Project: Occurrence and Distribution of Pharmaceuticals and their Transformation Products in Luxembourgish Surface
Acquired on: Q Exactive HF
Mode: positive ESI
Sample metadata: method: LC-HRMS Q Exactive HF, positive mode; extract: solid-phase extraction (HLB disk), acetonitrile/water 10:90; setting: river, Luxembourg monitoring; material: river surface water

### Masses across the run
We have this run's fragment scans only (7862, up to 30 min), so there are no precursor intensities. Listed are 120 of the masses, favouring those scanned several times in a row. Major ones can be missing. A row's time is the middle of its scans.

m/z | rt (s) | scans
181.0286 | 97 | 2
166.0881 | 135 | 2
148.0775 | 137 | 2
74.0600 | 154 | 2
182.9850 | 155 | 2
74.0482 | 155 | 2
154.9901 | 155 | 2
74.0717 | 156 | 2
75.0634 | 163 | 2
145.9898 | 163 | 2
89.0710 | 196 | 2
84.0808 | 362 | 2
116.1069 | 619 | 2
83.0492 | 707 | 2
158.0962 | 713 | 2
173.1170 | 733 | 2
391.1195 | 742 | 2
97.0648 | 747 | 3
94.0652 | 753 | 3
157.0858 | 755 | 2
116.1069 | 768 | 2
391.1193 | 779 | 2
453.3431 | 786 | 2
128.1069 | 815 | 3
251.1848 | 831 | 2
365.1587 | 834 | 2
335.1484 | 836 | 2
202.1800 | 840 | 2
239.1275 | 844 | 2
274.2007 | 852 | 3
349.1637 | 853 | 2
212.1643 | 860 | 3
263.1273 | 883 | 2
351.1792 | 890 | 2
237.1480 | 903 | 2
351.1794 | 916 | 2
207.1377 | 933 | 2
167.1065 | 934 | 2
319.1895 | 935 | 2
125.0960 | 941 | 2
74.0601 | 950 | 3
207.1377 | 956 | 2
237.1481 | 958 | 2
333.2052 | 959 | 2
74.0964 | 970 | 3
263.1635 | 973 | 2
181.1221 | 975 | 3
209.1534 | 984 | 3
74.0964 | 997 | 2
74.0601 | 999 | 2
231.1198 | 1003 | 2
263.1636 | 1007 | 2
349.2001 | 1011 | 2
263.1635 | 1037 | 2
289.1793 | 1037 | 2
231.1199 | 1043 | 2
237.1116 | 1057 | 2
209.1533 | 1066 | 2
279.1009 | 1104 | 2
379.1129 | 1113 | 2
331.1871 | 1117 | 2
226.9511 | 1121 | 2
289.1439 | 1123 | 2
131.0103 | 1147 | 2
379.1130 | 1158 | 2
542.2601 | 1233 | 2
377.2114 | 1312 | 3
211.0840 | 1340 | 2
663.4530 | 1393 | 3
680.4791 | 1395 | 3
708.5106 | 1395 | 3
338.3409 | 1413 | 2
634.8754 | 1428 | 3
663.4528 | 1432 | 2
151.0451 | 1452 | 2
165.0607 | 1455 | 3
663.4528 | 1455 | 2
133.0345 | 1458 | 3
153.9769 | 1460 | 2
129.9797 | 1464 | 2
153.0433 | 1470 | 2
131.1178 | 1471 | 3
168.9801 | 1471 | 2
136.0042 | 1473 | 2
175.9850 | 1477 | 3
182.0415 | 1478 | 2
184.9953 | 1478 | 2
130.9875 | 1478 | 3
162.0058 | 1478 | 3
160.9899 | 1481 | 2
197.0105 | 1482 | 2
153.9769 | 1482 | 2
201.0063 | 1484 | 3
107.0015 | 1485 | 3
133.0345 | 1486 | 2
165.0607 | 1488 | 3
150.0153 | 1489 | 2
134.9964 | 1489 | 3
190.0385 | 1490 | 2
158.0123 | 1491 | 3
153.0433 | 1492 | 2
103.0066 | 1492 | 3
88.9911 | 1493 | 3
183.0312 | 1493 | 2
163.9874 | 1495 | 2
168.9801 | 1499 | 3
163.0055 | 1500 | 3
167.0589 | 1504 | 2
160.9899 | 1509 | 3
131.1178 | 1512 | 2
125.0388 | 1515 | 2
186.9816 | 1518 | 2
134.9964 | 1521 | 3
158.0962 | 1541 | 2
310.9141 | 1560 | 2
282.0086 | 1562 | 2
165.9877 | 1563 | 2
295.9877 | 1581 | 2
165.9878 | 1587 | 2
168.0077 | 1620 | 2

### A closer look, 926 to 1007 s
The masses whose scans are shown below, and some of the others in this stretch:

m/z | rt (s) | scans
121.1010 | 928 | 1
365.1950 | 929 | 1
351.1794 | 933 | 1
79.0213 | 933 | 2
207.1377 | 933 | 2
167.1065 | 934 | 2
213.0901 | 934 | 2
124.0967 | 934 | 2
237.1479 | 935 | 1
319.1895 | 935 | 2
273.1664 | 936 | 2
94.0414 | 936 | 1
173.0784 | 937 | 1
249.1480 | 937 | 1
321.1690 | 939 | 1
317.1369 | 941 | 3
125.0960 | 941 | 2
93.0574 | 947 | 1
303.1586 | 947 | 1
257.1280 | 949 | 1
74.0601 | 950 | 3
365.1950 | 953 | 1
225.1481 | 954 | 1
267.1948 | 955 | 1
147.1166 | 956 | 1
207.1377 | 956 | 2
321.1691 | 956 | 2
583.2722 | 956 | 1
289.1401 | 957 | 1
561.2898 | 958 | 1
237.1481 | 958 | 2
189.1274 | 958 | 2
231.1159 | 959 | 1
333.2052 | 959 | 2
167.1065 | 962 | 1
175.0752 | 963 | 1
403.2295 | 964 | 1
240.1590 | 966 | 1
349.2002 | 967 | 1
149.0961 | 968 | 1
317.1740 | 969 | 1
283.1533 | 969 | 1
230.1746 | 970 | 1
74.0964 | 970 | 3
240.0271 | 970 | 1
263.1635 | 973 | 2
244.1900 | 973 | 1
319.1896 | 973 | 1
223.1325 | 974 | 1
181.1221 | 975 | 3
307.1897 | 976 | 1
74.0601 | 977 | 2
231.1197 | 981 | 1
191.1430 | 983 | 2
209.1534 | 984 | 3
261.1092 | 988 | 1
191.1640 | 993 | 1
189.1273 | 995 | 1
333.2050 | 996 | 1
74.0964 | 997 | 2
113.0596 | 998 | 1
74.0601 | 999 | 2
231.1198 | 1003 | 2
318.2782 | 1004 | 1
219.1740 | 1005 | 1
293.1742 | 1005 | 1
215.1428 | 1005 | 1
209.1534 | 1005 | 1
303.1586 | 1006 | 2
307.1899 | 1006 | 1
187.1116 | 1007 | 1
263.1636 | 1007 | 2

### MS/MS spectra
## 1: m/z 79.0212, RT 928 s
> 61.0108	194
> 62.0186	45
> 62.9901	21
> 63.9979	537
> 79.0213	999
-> C2H6OS, seen as [M+H]+; assigned to Dimethyl sulfoxide, C[S+](C)[O-].
Candidates for C2H6OS [M+H]+, with the chance of each: 0.90 Dimethyl sulfoxide, C[S+](C)[O-]; 0.10 something else
Fragment ions: m/z 79.0213 precursor; m/z 61.0108 C2H5S+ (loss of H2O)

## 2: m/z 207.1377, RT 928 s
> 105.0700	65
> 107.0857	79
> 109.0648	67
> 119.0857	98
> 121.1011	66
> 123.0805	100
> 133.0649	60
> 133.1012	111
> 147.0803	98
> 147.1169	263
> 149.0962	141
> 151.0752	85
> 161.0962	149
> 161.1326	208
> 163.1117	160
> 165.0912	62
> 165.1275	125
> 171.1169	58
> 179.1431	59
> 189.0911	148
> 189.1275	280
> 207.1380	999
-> Ion formula C13H19O2+; adduct and structure open.
Fragment ions: m/z 207.1380 precursor; m/z 189.1275 C13H17O+ (loss of H2O); m/z 179.1431 C12H19O+ (loss of CO); m/z 171.1169 C13H15+ (loss of 2 H2O); m/z 165.1275 C11H17O+ (loss of C2H2O); m/z 165.0912 C10H13O2+ (loss of C3H6); m/z 163.1117 C11H15O+ (loss of C2H4O); m/z 161.1326 C12H17+ (loss of CH2O2); m/z 161.0962 C11H13O+ (loss of C2H6O); m/z 151.0752 C9H11O2+ (loss of C4H8); m/z 149.0962 C10H13O+ (loss of C3H6O); m/z 147.1169 C11H15+ (loss of C2H4O2); m/z 147.0803 C10H11O+ (loss of C3H8O); m/z 133.1012 C10H13+ (loss of C3H6O2); m/z 133.0649 C9H9O+ (loss of C4H10O); m/z 123.0805 C8H11O+ (loss of C5H8O); m/z 121.1011 C9H13+ (loss of C4H6O2); m/z 119.0857 C9H11+ (loss of C4H8O2); m/z 109.0648 C7H9O+ (loss of C6H10O); m/z 107.0857 C8H11+; m/z 105.0700 C8H9+

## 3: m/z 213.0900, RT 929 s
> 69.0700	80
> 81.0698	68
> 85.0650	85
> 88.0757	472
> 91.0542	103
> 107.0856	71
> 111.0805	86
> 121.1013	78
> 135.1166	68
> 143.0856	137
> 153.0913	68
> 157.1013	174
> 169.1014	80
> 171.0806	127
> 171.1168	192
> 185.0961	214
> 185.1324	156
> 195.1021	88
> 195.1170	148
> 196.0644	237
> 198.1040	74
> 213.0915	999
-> Best ion formula, uncertain: C14H13O2+. A better scan would help confirm this.

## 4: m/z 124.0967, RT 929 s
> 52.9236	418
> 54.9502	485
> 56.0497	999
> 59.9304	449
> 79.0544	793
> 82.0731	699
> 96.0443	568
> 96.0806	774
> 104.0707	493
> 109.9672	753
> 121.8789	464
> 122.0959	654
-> Best ion formula, uncertain: C4H14NO3+. Another ion of the same compound would help confirm this.

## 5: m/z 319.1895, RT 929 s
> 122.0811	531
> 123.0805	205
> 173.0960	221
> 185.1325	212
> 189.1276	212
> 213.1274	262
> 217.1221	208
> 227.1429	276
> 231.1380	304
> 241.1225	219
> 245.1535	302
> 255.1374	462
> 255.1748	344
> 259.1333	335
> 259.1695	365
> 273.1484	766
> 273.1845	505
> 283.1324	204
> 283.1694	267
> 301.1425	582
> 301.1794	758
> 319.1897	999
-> Ion formula C19H27O4+; adduct and structure open.
Fragment ions: m/z 319.1897 precursor; m/z 301.1794 C19H25O3+ (loss of H2O); m/z 283.1694 C19H23O2+ (loss of 2 H2O); m/z 273.1845 C18H25O2+ (loss of CH2O2); m/z 273.1484 C17H21O3+ (loss of C2H6O); m/z 259.1695 C17H23O2+ (loss of C2H4O2); m/z 259.1333 C16H19O3+ (loss of C3H8O); m/z 255.1748 C18H23O+ (loss of CH2O2 + H2O); m/z 255.1374 C17H19O2+; m/z 245.1535 C16H21O2+ (loss of C3H6O2); m/z 241.1225 C16H17O2+; m/z 231.1380 C15H19O2+ (loss of C4H8O2); m/z 227.1429 C16H19O+ (loss of C3H8O3); m/z 217.1221 C14H17O2+; m/z 213.1274 C15H17O+; m/z 189.1276 C13H17O+; m/z 185.1325 C14H17+; m/z 173.0960 C12H13O+; m/z 123.0805 C8H11O+

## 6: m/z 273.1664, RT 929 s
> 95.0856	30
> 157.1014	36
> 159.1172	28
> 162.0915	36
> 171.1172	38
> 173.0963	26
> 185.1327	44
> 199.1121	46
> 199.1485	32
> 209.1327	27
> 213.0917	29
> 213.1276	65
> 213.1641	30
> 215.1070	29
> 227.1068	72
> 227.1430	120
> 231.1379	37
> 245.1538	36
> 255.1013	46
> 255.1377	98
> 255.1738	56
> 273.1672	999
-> Fragments with one fitting formula: 171.1172 C13H15+, 159.1172 C12H15+, 157.1014 C12H13+, 95.0856 C7H11+.

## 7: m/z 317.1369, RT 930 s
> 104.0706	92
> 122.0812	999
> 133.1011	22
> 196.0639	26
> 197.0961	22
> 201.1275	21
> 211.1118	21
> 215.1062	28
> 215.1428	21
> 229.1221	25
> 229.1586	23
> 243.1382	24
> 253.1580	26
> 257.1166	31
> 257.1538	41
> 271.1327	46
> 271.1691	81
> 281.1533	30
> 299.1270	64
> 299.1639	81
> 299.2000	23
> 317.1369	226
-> Best ion formula, uncertain: C16H22NaO5+. Another ion of the same compound would help confirm this. Much of the strong signal is not assigned to this ion.

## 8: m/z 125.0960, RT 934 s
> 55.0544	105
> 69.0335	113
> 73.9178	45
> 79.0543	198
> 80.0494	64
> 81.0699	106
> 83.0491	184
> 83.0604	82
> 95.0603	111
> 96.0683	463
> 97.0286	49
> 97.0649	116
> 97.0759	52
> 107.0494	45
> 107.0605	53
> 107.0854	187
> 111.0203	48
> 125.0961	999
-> Ion formula C8H13O+; adduct and structure open.
Fragment ions: m/z 125.0961 precursor; m/z 107.0854 C8H11+ (loss of H2O); m/z 97.0649 C6H9O+ (loss of C2H4); m/z 83.0491 C5H7O+ (loss of C3H6); m/z 81.0699 C6H9+ (loss of C2H4O); m/z 79.0543 C6H7+ (loss of C2H6O); m/z 69.0335 C4H5O+ (loss of C4H8); m/z 55.0544 C4H7+ (loss of C4H6O)

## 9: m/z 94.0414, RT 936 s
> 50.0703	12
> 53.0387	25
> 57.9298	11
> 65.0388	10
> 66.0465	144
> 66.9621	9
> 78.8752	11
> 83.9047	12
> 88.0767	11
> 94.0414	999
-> Mass differences fit CO to 66.0465. Fragments with one fitting formula: 65.0388 C5H5+, 53.0387 C4H5+.

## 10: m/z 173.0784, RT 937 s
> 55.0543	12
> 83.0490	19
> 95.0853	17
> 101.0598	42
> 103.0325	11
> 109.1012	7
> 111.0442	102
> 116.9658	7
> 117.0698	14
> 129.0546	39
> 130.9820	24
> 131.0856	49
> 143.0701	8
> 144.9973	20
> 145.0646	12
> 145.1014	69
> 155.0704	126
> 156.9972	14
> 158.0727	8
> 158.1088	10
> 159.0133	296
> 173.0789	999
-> Best ion formula, uncertain: C6H14NaO4+. Another ion of the same compound would help confirm this.

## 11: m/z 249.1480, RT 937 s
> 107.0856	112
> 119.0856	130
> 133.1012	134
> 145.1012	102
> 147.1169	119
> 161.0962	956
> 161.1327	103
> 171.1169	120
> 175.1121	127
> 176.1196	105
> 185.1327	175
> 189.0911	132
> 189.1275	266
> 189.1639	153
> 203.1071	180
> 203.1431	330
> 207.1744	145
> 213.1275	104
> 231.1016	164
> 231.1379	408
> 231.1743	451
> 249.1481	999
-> C15H21O3+; most likely C15H20O3 as [M+H]+. No structure assigned. Class: Prenol lipids.
Fragment ions: m/z 249.1481 precursor; m/z 231.1379 C15H19O2+ (loss of H2O); m/z 213.1275 C15H17O+ (loss of 2 H2O); m/z 203.1431 C14H19O+ (loss of CH2O2); m/z 203.1071 C13H15O2+ (loss of C2H6O); m/z 189.1275 C13H17O+ (loss of C2H4O2); m/z 189.0911 C12H13O2+ (loss of C3H8O); m/z 185.1327 C14H17+ (loss of CH2O2 + H2O); m/z 176.1196 C12H16O+•; m/z 175.1121 C12H15O+ (loss of C3H6O2); m/z 171.1169 C13H15+ (loss of C2H6O3); m/z 161.1327 C12H17+ (loss of C3H4O3); m/z 161.0962 C11H13O+ (loss of C4H8O2); m/z 147.1169 C11H15+; m/z 145.1012 C11H13+; m/z 133.1012 C10H13+; m/z 119.0856 C9H11+; m/z 107.0856 C8H11+

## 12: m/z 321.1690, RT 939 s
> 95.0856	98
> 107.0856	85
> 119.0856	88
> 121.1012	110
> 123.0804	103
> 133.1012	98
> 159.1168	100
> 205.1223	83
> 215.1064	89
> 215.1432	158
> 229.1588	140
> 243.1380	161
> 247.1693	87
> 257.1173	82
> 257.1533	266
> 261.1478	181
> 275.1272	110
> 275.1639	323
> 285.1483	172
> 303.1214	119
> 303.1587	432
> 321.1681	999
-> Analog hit: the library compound | CC(C(=O)O)=C1CCC2(C)CCC(=O)C(C)C2C1=O | [M+H]+ | delta +56.0262 | +C3H4O. Likely C18H24O5, observed as [M+H]+. The link is tentative.
Fragment ions: m/z 321.1681 precursor; m/z 303.1587 C18H23O4+ (loss of H2O); m/z 285.1483 C18H21O3+ (loss of 2 H2O); m/z 275.1639 C17H23O3+ (loss of CH2O2); m/z 261.1478 C16H21O3+ (loss of C2H4O2); m/z 257.1533 C17H21O2+ (loss of CH2O2 + H2O); m/z 247.1693 C16H23O2+ (loss of C2H2O3); m/z 229.1588 C16H21O+ (loss of C2H4O4); m/z 215.1432 C15H19O+; m/z 215.1064 C14H15O2+; m/z 205.1223 C13H17O2+; m/z 159.1168 C12H15+; m/z 133.1012 C10H13+; m/z 123.0804 C8H11O+; m/z 121.1012 C9H13+; m/z 119.0856 C9H11+; m/z 107.0856 C8H11+; m/z 95.0856 C7H11+

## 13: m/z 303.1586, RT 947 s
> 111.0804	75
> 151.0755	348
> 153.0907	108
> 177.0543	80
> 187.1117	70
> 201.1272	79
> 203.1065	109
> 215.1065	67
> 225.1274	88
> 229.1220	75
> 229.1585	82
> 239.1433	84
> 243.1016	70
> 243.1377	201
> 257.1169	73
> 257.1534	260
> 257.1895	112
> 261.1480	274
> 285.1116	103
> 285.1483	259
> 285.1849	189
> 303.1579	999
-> Best ion formula, uncertain: C18H23O4+.
Fragment ions: m/z 303.1579 precursor; m/z 285.1483 C18H21O3+ (loss of H2O); m/z 261.1480 C16H21O3+ (loss of C2H2O); m/z 257.1534 C17H21O2+ (loss of CH2O2); m/z 257.1169 C16H17O3+ (loss of C2H6O); m/z 243.1377 C16H19O2+ (loss of C2H4O2); m/z 243.1016 C15H15O3+ (loss of C3H8O); m/z 239.1433 C17H19O+ (loss of CH2O2 + H2O); m/z 229.1585 C16H21O+ (loss of C2H2O3); m/z 229.1220 C15H17O2+ (loss of C3H6O2); m/z 225.1274 C16H17O+ (loss of C2H6O3); m/z 215.1065 C14H15O2+ (loss of C4H8O2); m/z 203.1065 C13H15O2+; m/z 201.1272 C14H17O+; m/z 187.1117 C13H15O+; m/z 177.0543 C10H9O3+; m/z 153.0907 C9H13O2+; m/z 151.0755 C9H11O2+; m/z 111.0804 C7H11O+

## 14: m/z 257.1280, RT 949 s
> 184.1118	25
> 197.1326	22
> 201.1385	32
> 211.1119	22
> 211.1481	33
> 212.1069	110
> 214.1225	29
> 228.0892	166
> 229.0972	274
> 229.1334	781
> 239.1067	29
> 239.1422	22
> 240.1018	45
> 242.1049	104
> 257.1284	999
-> Ion formula C15H17N2O2+; adduct and structure open.
Fragment ions: m/z 257.1284 precursor; m/z 242.1049 C14H14N2O2+•; m/z 240.1018 C15H14NO2+ (loss of NH3); m/z 229.1334 C14H17N2O+ (loss of CO); m/z 229.0972 C13H13N2O2+ (loss of C2H4); m/z 228.0892 C13H12N2O2+•; m/z 212.1069 C14H14NO+ (loss of CH3NO); m/z 201.1385 C13H17N2+ (loss of C2O2)

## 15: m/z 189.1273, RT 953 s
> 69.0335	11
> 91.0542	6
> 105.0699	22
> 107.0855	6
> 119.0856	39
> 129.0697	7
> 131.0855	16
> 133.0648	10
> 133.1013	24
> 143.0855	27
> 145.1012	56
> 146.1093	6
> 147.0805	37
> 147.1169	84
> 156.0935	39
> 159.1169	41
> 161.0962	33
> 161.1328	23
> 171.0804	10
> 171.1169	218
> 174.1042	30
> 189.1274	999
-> Ion formula C13H17O+; adduct and structure open.
Fragment ions: m/z 189.1274 precursor; m/z 174.1042 C12H14O+•; m/z 171.1169 C13H15+ (loss of H2O); m/z 161.1328 C12H17+ (loss of CO); m/z 161.0962 C11H13O+ (loss of C2H4); m/z 159.1169 C12H15+ (loss of CH2O); m/z 156.0935 C12H12+•; m/z 147.1169 C11H15+ (loss of C2H2O); m/z 147.0805 C10H11O+ (loss of C3H6); m/z 145.1012 C11H13+ (loss of C2H4O); m/z 143.0855 C11H11+ (loss of C2H6O); m/z 133.1013 C10H13+ (loss of C3H4O); m/z 133.0648 C9H9O+ (loss of C4H8); m/z 131.0855 C10H11+ (loss of C3H6O); m/z 119.0856 C9H11+ (loss of C4H6O); m/z 105.0699 C8H9+ (loss of C5H8O); m/z 69.0335 C4H5O+

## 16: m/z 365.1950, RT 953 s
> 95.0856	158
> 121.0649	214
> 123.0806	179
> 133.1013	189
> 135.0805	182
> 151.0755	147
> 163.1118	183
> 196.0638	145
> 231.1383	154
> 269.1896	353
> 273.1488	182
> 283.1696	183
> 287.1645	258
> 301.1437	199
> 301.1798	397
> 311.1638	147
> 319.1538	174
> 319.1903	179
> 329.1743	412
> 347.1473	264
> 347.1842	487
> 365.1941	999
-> C20H29O6+; most likely C20H28O6 as [M+H]+. No structure assigned.
Fragment ions: m/z 365.1941 precursor; m/z 347.1842 C20H27O5+ (loss of H2O); m/z 329.1743 C20H25O4+ (loss of 2 H2O); m/z 319.1903 C19H27O4+ (loss of CH2O2); m/z 319.1538 C18H23O5+ (loss of C2H6O); m/z 311.1638 C20H23O3+ (loss of 3 H2O); m/z 301.1798 C19H25O3+ (loss of CH2O2 + H2O); m/z 301.1437 C18H21O4+; m/z 287.1645 C18H23O3+ (loss of C2H6O3); m/z 283.1696 C19H23O2+; m/z 273.1488 C17H21O3+ (loss of C3H8O3); m/z 269.1896 C19H25O+ (loss of CH4O5); m/z 231.1383 C15H19O2+; m/z 163.1118 C11H15O+; m/z 151.0755 C9H11O2+; m/z 135.0805 C9H11O+; m/z 133.1013 C10H13+; m/z 123.0806 C8H11O+; m/z 121.0649 C8H9O+; m/z 95.0856 C7H11+

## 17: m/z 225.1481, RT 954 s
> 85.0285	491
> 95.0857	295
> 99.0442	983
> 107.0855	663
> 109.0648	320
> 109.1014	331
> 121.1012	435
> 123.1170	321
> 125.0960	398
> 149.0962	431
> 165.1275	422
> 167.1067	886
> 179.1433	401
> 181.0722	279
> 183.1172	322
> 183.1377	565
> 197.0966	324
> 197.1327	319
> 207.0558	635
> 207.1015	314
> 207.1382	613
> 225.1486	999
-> Ion formula C13H21O3+; adduct and structure open.
Fragment ions: m/z 225.1486 precursor; m/z 207.1382 C13H19O2+ (loss of H2O); m/z 183.1377 C11H19O2+ (loss of C2H2O); m/z 179.1433 C12H19O+ (loss of CH2O2); m/z 167.1067 C10H15O2+ (loss of C3H6O); m/z 165.1275 C11H17O+ (loss of C2H4O2); m/z 149.0962 C10H13O+ (loss of C3H8O2); m/z 125.0960 C8H13O+; m/z 123.1170 C9H15+; m/z 121.1012 C9H13+; m/z 109.1014 C8H13+; m/z 109.0648 C7H9O+; m/z 107.0855 C8H11+; m/z 99.0442 C5H7O2+; m/z 95.0857 C7H11+; m/z 85.0285 C4H5O2+

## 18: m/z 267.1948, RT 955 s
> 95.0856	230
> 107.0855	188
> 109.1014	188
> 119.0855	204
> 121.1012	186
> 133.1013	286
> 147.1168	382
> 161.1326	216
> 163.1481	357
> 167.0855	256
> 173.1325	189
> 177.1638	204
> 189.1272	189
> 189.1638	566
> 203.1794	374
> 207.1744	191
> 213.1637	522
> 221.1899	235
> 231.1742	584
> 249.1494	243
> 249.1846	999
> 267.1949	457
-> Ion formula C16H27O3+; adduct and structure open.
Fragment ions: m/z 267.1949 precursor; m/z 249.1846 C16H25O2+ (loss of H2O); m/z 231.1742 C16H23O+ (loss of 2 H2O); m/z 221.1899 C15H25O+ (loss of CH2O2); m/z 213.1637 C16H21+ (loss of 3 H2O); m/z 207.1744 C14H23O+ (loss of C2H4O2); m/z 203.1794 C15H23+ (loss of CH2O2 + H2O); m/z 189.1638 C14H21+ (loss of C2H6O3); m/z 189.1272 C13H17O+; m/z 177.1638 C13H21+ (loss of C3H6O3); m/z 173.1325 C13H17+; m/z 163.1481 C12H19+; m/z 161.1326 C12H17+; m/z 147.1168 C11H15+; m/z 133.1013 C10H13+; m/z 121.1012 C9H13+; m/z 119.0855 C9H11+; m/z 109.1014 C8H13+; m/z 107.0855 C8H11+; m/z 95.0856 C7H11+

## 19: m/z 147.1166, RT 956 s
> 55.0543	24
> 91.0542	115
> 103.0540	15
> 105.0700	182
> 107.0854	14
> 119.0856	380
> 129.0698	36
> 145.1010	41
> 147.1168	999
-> Ion formula C11H15+; adduct and structure open.
Fragment ions: m/z 147.1168 precursor; m/z 119.0856 C9H11+ (loss of C2H4); m/z 105.0700 C8H9+ (loss of C3H6); m/z 91.0542 C7H7+ (loss of C4H8); m/z 55.0543 C4H7+ (loss of C7H8)

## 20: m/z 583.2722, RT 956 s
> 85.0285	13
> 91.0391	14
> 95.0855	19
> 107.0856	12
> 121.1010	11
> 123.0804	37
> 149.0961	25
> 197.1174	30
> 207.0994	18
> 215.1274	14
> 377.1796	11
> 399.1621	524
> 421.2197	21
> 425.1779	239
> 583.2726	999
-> C27H44NaO12+; most likely C27H44O12 as [M+Na]+. No structure assigned.
Fragment ions: m/z 583.2726 precursor; m/z 425.1779 C19H30NaO9+; m/z 399.1621 C17H28NaO9+; m/z 197.1174 C11H17O3+; m/z 149.0961 C10H13O+; m/z 123.0804 C8H11O+

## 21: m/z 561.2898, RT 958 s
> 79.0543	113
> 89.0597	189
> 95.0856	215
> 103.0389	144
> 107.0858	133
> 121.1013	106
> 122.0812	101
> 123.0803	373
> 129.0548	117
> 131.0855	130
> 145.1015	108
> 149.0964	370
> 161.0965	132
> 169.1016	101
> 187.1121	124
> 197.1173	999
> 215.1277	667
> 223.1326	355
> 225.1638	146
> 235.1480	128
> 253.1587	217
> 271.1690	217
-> Appears at about the same time as scan 20, and the two masses fit one molecule, C27H44O12, as [M+Na]+ there and [M+H]+ here. So this ion is probably C27H45O12+.
Fragment ions: m/z 271.1690 C18H23O2+; m/z 253.1587 C18H21O+; m/z 235.1480 C18H19+; m/z 225.1638 C17H21+; m/z 223.1326 C13H19O3+; m/z 215.1277 C11H19O4+; m/z 197.1173 C11H17O3+; m/z 187.1121 C13H15O+; m/z 169.1016 C13H13+; m/z 161.0965 C11H13O+; m/z 149.0964 C10H13O+; m/z 145.1015 C11H13+; m/z 131.0855 C10H11+; m/z 129.0548 C6H9O3+; m/z 123.0803 C8H11O+; m/z 121.1013 C9H13+; m/z 107.0858 C8H11+; m/z 103.0389 C4H7O3+; m/z 95.0856 C7H11+; m/z 89.0597 C4H9O2+; m/z 79.0543 C6H7+

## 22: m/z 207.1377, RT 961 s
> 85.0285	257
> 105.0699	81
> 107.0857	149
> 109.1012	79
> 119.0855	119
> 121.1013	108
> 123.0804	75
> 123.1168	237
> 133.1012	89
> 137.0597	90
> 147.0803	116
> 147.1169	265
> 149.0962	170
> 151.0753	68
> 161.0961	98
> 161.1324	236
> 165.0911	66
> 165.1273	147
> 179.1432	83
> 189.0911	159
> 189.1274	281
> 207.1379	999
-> Ion formula C13H19O2+; adduct and structure open.
Fragment ions: m/z 207.1379 precursor; m/z 189.1274 C13H17O+ (loss of H2O); m/z 179.1432 C12H19O+ (loss of CO); m/z 165.1273 C11H17O+ (loss of C2H2O); m/z 165.0911 C10H13O2+ (loss of C3H6); m/z 161.1324 C12H17+ (loss of CH2O2); m/z 161.0961 C11H13O+ (loss of C2H6O); m/z 151.0753 C9H11O2+ (loss of C4H8); m/z 149.0962 C10H13O+ (loss of C3H6O); m/z 147.1169 C11H15+ (loss of C2H4O2); m/z 147.0803 C10H11O+ (loss of C3H8O); m/z 137.0597 C8H9O2+ (loss of C5H10); m/z 133.1012 C10H13+ (loss of C3H6O2); m/z 123.1168 C9H15+ (loss of C4H4O2); m/z 123.0804 C8H11O+ (loss of C5H8O); m/z 121.1013 C9H13+ (loss of C4H6O2); m/z 119.0855 C9H11+ (loss of C4H8O2); m/z 109.1012 C8H13+ (loss of C5H6O2); m/z 107.0857 C8H11+; m/z 105.0699 C8H9+; m/z 85.0285 C4H5O2+

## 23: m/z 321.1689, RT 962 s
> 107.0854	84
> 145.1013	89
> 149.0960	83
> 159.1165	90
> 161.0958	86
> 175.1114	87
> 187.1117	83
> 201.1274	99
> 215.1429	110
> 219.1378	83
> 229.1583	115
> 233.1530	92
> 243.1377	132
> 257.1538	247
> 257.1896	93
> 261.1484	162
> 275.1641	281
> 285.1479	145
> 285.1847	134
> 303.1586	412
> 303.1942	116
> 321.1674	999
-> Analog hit: a known compound | CC(C(=O)O)=C1CCC2(C)CCC(=O)C(C)C2C1=O | [M+H]+ | delta +56.0262 | +C3H4O. That gives C18H24O5 ([M+H]+). The link is tentative.
Fragment ions: m/z 321.1674 precursor; m/z 303.1586 C18H23O4+ (loss of H2O); m/z 285.1479 C18H21O3+ (loss of 2 H2O); m/z 275.1641 C17H23O3+ (loss of CH2O2); m/z 261.1484 C16H21O3+ (loss of C2H4O2); m/z 257.1538 C17H21O2+ (loss of CH2O2 + H2O); m/z 233.1530 C15H21O2+ (loss of C3H4O3); m/z 229.1583 C16H21O+ (loss of C2H4O4); m/z 219.1378 C14H19O2+; m/z 215.1429 C15H19O+; m/z 201.1274 C14H17O+; m/z 187.1117 C13H15O+; m/z 175.1114 C12H15O+; m/z 161.0958 C11H13O+; m/z 159.1165 C12H15+; m/z 149.0960 C10H13O+; m/z 145.1013 C11H13+; m/z 107.0854 C8H11+

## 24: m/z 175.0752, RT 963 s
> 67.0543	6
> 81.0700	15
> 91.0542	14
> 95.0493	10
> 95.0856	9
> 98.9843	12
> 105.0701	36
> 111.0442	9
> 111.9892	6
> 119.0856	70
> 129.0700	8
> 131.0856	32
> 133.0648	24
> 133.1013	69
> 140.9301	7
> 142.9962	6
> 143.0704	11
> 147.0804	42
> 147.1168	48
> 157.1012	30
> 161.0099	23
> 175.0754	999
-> Ion formula C11H11O2+; adduct and structure open.
Fragment ions: m/z 175.0754 precursor; m/z 147.0804 C10H11O+ (loss of CO); m/z 133.0648 C9H9O+ (loss of C2H2O); m/z 131.0856 C10H11+ (loss of CO2); m/z 129.0700 C10H9+ (loss of CH2O2); m/z 119.0856 C9H11+ (loss of C2O2); m/z 111.0442 C6H7O2+ (loss of C5H4); m/z 105.0701 C8H9+ (loss of C3H2O2); m/z 95.0493 C6H7O+ (loss of C5H4O); m/z 91.0542 C7H7+ (loss of C4H4O2); m/z 67.0543 C5H7+

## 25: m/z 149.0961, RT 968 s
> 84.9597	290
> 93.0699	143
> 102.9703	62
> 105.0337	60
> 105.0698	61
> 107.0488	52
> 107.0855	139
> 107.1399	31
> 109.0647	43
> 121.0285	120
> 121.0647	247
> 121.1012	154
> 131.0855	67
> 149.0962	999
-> Ion formula C10H13O+; adduct and structure open.
Fragment ions: m/z 149.0962 precursor; m/z 131.0855 C10H11+ (loss of H2O); m/z 121.1012 C9H13+ (loss of CO); m/z 121.0647 C8H9O+ (loss of C2H4); m/z 109.0647 C7H9O+ (loss of C3H4); m/z 107.0855 C8H11+ (loss of C2H2O); m/z 107.0488 C7H7O+ (loss of C3H6); m/z 105.0698 C8H9+ (loss of C2H4O); m/z 105.0337 C7H5O+ (loss of C3H8); m/z 93.0699 C7H9+ (loss of C3H4O)

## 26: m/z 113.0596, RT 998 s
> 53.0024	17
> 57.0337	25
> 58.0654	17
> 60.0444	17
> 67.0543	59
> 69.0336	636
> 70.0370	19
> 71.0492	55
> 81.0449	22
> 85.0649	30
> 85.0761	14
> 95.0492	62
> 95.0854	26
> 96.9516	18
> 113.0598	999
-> Ion formula C6H9O2+; adduct and structure open.
Fragment ions: m/z 113.0598 precursor; m/z 95.0492 C6H7O+ (loss of H2O); m/z 85.0649 C5H9O+ (loss of CO); m/z 71.0492 C4H7O+ (loss of C2H2O); m/z 69.0336 C4H5O+ (loss of C2H4O); m/z 67.0543 C5H7+ (loss of CH2O2)

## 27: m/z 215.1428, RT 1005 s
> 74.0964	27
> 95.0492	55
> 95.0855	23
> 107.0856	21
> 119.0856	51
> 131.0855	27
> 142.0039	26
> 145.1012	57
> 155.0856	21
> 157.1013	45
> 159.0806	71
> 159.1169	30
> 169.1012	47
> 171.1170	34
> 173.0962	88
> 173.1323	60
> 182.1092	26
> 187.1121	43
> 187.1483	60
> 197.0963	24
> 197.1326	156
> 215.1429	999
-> Ion formula C15H19O+; adduct and structure open.
Fragment ions: m/z 215.1429 precursor; m/z 197.1326 C15H17+ (loss of H2O); m/z 187.1483 C14H19+ (loss of CO); m/z 187.1121 C13H15O+ (loss of C2H4); m/z 182.1092 C14H14+•; m/z 173.1323 C13H17+ (loss of C2H2O); m/z 173.0962 C12H13O+ (loss of C3H6); m/z 171.1170 C13H15+ (loss of C2H4O); m/z 169.1012 C13H13+ (loss of C2H6O); m/z 159.1169 C12H15+ (loss of C3H4O); m/z 159.0806 C11H11O+ (loss of C4H8); m/z 157.1013 C12H13+ (loss of C3H6O); m/z 155.0856 C12H11+ (loss of C3H8O); m/z 145.1012 C11H13+ (loss of C4H6O); m/z 131.0855 C10H11+ (loss of C5H8O); m/z 119.0856 C9H11+ (loss of C6H8O); m/z 107.0856 C8H11+; m/z 95.0855 C7H11+; m/z 95.0492 C6H7O+

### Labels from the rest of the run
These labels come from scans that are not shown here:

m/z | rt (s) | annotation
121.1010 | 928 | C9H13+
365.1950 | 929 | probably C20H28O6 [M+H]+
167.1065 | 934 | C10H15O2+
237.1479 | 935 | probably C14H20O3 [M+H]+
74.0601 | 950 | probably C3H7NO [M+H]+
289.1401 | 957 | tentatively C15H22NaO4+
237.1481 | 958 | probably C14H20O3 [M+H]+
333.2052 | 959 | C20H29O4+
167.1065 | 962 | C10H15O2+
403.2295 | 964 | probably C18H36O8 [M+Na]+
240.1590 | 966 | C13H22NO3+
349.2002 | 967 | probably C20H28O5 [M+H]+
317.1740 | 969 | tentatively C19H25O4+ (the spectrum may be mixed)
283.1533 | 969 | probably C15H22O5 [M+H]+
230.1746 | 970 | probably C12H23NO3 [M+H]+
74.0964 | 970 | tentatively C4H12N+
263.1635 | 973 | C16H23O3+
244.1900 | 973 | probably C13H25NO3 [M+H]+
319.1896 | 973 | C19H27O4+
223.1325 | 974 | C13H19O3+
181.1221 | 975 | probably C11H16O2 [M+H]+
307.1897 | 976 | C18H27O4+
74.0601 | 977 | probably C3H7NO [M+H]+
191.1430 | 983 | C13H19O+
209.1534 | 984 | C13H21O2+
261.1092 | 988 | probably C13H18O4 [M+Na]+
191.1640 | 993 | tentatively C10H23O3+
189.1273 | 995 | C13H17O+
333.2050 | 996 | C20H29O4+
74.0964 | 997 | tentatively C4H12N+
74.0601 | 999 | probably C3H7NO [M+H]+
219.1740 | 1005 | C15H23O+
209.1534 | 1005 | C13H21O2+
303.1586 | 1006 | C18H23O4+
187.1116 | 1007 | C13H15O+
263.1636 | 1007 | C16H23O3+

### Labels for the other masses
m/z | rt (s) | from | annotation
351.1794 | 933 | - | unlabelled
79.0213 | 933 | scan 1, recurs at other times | Dimethyl sulfoxide, C2H6OS [M+H]+, usually a lab contaminant (perhaps background, or a peak's tail)
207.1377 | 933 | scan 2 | C13H19O2+
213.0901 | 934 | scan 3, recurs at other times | tentatively C14H13O2+ (perhaps background, or a peak's tail)
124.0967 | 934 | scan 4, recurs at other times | tentatively C4H14NO3+ (perhaps background, or a peak's tail)
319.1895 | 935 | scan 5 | C19H27O4+
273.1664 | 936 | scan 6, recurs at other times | unlabelled (perhaps background, or a peak's tail)
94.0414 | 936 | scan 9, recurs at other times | unlabelled (perhaps background, or a peak's tail)
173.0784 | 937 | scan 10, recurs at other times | tentatively C6H14NaO4+ (perhaps background, or a peak's tail)
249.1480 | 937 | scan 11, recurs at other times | probably C15H20O3 [M+H]+ (perhaps background, or a peak's tail)
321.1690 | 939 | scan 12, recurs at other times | probably C18H24O5 [M+H]+ (perhaps background, or a peak's tail)
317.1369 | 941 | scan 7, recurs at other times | tentatively C16H22NaO5+ (the spectrum may be mixed) (perhaps background, or a peak's tail)
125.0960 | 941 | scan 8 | C8H13O+
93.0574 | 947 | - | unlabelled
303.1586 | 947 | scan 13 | tentatively C18H23O4+
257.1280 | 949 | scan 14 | C15H17N2O2+
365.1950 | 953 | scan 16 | probably C20H28O6 [M+H]+
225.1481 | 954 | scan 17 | C13H21O3+
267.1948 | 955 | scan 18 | C16H27O3+
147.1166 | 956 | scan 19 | C11H15+
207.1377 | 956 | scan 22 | C13H19O2+
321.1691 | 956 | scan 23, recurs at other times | probably C18H24O5 [M+H]+ (perhaps background, or a peak's tail)
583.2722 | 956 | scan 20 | probably C27H44O12 [M+Na]+
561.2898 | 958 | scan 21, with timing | probably [M+H]+ of the molecule that gives 583.2722 (C27H44O12)
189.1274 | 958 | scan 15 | C13H17O+
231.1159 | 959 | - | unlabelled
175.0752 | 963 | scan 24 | C11H11O2+
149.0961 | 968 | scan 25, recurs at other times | C10H13O+ (perhaps background, or a peak's tail)
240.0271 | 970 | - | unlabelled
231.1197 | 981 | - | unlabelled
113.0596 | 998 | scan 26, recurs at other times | C6H9O2+ (perhaps background, or a peak's tail)
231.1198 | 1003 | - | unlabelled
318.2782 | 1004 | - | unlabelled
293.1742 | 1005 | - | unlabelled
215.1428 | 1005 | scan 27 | C15H19O+
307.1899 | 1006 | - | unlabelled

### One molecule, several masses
- At 956 s, 2 masses probably come from one molecule, C27H44O12: 583.2722 [M+Na]+ and 561.2898 [M+H]+.